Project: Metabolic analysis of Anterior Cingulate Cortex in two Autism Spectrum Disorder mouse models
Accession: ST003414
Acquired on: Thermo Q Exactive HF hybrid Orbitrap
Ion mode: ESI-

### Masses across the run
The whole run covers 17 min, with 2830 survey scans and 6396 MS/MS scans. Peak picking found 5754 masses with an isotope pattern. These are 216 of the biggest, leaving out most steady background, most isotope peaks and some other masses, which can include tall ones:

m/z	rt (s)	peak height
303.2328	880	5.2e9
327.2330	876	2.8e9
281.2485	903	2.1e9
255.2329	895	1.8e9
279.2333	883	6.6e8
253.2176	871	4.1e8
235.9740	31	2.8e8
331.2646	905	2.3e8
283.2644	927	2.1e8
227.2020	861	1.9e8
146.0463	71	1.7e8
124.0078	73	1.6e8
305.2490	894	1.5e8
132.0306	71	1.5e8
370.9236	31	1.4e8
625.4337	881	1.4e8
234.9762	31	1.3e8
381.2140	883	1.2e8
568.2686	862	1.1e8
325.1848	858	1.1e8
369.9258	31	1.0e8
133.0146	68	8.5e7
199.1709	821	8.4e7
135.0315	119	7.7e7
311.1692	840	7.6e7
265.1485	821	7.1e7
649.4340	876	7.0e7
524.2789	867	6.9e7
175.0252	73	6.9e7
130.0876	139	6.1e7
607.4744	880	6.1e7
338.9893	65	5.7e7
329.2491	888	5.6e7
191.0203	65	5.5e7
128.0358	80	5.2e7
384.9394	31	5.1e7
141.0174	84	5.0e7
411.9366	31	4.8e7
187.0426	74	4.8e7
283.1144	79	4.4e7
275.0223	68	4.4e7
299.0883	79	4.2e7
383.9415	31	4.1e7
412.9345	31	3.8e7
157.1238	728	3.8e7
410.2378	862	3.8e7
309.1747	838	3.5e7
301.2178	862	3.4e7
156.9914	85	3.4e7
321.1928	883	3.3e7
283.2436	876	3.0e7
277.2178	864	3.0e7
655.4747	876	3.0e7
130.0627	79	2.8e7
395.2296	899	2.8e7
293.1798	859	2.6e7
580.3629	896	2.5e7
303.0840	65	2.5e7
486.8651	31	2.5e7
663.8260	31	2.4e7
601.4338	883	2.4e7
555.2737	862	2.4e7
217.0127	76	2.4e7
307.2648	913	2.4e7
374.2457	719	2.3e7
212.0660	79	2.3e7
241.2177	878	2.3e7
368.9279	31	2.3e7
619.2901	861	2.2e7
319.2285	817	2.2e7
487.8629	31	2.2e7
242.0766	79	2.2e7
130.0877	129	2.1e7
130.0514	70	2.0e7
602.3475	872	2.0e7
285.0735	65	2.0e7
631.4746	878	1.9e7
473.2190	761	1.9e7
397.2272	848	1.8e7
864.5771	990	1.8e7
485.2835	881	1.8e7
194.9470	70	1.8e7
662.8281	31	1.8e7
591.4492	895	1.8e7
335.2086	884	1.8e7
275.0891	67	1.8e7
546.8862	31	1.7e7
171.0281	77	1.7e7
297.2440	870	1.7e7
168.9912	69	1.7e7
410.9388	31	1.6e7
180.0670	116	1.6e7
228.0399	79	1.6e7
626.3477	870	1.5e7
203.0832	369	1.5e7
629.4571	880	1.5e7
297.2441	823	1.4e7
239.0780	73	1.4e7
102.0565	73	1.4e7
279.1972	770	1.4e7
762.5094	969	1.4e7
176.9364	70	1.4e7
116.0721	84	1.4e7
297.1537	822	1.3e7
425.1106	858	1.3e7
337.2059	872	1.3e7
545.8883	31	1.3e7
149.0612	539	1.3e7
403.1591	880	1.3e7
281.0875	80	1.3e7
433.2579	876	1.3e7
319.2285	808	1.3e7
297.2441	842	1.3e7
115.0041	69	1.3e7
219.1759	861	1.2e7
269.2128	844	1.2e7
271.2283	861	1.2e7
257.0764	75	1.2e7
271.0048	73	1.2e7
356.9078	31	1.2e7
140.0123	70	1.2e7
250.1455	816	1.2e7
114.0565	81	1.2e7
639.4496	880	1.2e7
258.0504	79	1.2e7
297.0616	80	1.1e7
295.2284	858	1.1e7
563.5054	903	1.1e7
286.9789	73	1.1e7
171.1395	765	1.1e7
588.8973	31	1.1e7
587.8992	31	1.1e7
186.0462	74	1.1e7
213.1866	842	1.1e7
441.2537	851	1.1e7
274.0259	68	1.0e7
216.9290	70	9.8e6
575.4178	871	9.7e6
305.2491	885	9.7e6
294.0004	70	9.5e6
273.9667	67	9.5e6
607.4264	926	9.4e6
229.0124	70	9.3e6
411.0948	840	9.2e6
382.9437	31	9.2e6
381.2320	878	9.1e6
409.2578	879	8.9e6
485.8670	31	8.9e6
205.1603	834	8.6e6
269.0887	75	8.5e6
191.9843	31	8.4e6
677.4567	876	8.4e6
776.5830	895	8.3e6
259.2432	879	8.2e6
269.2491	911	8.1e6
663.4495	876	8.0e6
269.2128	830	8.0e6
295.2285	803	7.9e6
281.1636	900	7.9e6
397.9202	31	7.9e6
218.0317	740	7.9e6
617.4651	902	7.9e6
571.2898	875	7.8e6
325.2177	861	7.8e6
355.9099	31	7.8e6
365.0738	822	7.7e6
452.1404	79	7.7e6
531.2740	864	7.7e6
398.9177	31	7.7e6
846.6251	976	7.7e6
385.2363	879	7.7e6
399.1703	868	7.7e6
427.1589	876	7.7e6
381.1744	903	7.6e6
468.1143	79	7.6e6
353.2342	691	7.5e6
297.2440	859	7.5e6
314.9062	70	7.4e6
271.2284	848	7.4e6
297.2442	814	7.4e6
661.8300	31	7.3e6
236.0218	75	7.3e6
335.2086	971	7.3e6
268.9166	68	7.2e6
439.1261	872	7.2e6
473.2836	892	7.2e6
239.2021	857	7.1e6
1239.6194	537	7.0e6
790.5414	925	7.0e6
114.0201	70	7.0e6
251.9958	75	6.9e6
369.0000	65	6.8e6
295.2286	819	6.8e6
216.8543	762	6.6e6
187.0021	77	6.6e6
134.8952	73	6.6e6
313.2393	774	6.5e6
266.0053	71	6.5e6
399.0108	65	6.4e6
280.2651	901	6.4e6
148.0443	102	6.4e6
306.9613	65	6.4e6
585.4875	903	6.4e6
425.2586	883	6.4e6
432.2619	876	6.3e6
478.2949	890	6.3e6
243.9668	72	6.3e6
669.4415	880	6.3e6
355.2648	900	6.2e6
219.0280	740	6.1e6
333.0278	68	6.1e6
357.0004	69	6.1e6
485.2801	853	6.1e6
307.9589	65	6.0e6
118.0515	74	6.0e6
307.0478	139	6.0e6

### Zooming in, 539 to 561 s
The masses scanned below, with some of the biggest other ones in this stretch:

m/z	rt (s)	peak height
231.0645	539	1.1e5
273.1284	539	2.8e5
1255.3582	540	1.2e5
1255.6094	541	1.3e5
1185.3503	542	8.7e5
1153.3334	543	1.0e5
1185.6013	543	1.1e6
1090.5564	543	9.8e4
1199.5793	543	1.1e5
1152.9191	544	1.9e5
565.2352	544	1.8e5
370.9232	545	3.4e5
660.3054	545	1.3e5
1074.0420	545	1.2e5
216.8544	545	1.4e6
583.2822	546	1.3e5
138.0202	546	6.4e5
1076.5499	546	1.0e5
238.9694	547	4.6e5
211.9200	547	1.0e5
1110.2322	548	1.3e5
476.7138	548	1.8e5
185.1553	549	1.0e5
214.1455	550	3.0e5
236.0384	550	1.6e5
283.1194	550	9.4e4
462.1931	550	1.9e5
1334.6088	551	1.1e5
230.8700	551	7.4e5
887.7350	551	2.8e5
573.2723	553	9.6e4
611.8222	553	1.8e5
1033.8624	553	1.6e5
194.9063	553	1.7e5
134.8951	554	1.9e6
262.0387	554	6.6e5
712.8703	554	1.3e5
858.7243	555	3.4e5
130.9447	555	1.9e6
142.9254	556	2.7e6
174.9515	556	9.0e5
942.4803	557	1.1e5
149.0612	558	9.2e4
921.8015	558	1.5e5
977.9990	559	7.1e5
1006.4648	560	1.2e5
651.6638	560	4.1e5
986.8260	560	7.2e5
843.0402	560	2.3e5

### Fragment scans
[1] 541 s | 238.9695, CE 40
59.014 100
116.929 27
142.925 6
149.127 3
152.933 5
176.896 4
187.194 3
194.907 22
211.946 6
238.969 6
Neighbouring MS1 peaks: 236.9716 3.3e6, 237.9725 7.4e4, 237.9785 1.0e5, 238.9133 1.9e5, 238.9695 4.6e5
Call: Candidate ion formulas, none certain: C6H7O6S2-, score 0.61. If right, neutral C6H8O6S2, [M-H]-. Under C6H7O6S2-: fragments: 152.933 C2HO4S2-, 59.014 C2H3O2-.

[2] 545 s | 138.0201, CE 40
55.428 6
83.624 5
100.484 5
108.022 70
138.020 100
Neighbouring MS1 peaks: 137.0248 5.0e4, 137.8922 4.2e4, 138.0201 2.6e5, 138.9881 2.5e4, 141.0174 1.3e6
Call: Composition C6H4NO3-; not identified further. This scan alone may not settle the call.

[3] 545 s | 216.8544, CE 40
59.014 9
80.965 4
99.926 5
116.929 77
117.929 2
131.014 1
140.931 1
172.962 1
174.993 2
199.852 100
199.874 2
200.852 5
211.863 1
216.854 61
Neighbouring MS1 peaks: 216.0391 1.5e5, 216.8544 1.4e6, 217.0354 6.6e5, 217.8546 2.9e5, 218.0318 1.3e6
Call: Reads as inorganic or metal-containing ion. Estimated probability 0.80.

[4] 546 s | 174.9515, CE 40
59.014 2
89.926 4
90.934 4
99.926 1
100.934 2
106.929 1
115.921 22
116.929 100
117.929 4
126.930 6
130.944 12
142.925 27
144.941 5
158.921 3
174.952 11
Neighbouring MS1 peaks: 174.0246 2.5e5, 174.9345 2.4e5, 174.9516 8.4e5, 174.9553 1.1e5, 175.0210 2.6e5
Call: Reads as inorganic or metal-containing ion. Estimated probability 0.80.

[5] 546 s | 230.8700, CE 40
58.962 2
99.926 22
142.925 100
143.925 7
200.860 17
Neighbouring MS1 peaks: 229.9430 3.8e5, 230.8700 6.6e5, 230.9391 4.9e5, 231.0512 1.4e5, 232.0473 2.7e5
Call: Reads as inorganic or metal-containing ion. Estimated probability 0.80.

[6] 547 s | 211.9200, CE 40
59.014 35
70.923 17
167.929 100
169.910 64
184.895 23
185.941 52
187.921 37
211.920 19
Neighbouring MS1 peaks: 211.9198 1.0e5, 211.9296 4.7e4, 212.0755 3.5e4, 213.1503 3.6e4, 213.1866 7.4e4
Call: Reads as inorganic or metal-containing ion. Estimated probability 0.80.

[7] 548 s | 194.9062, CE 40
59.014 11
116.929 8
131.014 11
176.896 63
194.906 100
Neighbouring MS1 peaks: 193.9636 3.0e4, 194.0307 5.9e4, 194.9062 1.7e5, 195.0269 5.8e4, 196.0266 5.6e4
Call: Reads as inorganic or metal-containing ion. Estimated probability 0.65.

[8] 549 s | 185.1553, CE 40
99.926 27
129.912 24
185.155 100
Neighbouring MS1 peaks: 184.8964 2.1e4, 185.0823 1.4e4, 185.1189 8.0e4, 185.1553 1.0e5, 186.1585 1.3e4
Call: Best ion formula, uncertain: C11H21O2-. The spectrum may be mixed.

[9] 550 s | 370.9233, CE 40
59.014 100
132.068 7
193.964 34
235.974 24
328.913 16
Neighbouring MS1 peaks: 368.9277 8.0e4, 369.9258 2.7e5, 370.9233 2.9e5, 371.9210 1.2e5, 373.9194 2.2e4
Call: Reads as inorganic or metal-containing ion. Estimated probability 0.80.

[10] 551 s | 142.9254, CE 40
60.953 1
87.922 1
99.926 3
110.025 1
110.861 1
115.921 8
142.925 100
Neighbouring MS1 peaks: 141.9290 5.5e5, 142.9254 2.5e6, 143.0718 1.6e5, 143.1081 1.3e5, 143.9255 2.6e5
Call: Best ion formula, uncertain: C3BrN2-. This scan alone may not settle the call.

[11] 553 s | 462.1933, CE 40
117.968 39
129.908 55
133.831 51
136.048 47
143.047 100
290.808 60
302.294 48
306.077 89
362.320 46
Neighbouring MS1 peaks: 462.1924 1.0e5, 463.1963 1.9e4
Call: Best ion formula, uncertain: C19H32N3O8S-. This scan alone may not settle the call. Much of the strong signal is not assigned to this ion.

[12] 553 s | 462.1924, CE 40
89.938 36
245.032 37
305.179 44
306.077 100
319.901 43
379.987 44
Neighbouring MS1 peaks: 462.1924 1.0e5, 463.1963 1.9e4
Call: Best ion formula, uncertain: C19H32N3O8S-. This scan alone may not settle the call. Estimated probability 0.70.
Chance of each structure for C19H33N3O8S [M-H]-:
GSHNA, CCCCCC1OC(O)CC1SCC(NC(=O)CCC(N)C(=O)O)C(=O)NCC(=O)O, p=0.11
4-hydroxynonenal glutathione, CCCCCC(O)C(CC=O)SCC(NC(=O)CCC(N)C(=O)O)C(=O)NCC(=O)O, p=0.08
none of these, p=0.81

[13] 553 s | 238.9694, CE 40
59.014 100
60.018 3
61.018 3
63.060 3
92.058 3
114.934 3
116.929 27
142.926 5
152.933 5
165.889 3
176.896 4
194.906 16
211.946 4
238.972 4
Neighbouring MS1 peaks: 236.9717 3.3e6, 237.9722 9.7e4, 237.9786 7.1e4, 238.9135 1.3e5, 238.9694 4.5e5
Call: Candidate ion formulas, none certain: C6H7O6S2-, score 0.51. If right, neutral C6H8O6S2, [M-H]-.

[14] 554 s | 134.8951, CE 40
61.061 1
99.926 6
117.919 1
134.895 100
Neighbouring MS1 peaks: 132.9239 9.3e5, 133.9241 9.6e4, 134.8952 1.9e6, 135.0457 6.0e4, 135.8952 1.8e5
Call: Reads as inorganic or metal-containing ion. This scan alone may not settle the call. Estimated probability 0.74.

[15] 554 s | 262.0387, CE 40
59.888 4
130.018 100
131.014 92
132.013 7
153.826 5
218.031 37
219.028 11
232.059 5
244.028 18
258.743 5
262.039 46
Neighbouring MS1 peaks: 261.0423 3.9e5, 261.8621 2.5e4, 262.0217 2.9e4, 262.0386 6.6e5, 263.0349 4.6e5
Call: Reads as metal adduct ion. Estimated probability 0.60.

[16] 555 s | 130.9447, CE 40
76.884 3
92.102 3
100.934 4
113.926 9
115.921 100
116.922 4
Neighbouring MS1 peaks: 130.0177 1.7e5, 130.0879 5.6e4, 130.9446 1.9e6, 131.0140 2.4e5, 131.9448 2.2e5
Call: Reads as inorganic or metal-containing ion. Estimated probability 0.80.

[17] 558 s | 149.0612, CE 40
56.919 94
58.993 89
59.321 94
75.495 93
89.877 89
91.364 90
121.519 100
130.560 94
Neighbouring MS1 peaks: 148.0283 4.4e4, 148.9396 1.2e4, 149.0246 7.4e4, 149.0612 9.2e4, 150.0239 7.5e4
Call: Composition C9H9O2-; not identified further. Much of the strong signal is not assigned to this ion. The spectrum may be mixed.

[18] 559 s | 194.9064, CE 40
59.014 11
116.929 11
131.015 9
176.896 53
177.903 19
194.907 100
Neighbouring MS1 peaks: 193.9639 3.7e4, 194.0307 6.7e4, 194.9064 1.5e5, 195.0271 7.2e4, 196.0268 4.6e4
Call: Reads as inorganic or metal-containing ion. Estimated probability 0.80.

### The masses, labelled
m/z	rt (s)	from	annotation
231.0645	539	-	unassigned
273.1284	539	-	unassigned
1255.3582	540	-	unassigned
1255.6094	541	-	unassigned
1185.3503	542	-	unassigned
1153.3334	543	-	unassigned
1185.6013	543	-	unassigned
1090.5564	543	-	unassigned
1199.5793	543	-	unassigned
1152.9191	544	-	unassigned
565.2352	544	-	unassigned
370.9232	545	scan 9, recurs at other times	probably an inorganic or metal-containing ion (perhaps background, or a peak's tail)
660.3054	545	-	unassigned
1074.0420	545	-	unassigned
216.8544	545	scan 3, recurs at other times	probably an inorganic or metal-containing ion (perhaps background, or a peak's tail)
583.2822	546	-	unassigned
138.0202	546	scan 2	probably C6H4NO3-
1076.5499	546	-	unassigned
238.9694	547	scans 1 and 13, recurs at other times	unassigned (perhaps background, or a peak's tail)
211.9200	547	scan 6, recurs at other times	probably an inorganic or metal-containing ion (perhaps background, or a peak's tail)
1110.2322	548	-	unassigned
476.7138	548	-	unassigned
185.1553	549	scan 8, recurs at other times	tentatively C11H21O2- (the spectrum may be mixed) (perhaps background, or a peak's tail)
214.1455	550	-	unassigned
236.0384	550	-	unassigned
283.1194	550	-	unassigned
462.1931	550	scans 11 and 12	tentatively C19H32N3O8S- (the spectrum may be mixed)
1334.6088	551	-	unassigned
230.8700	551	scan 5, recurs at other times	probably an inorganic or metal-containing ion (perhaps background, or a peak's tail)
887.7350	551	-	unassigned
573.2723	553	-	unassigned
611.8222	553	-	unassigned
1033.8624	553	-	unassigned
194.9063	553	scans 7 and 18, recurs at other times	probably an inorganic or metal-containing ion (perhaps background, or a peak's tail)
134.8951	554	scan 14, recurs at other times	probably an inorganic or metal-containing ion (perhaps background, or a peak's tail)
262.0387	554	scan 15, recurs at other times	probably a metal adduct ion (perhaps background, or a peak's tail)
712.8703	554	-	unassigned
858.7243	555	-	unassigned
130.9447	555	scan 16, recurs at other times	probably an inorganic or metal-containing ion (perhaps background, or a peak's tail)
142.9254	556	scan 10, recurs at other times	tentatively C3BrN2- (perhaps background, or a peak's tail)
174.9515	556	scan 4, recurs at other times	probably an inorganic or metal-containing ion (perhaps background, or a peak's tail)
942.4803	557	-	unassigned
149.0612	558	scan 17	probably C9H9O2- (the spectrum may be mixed)
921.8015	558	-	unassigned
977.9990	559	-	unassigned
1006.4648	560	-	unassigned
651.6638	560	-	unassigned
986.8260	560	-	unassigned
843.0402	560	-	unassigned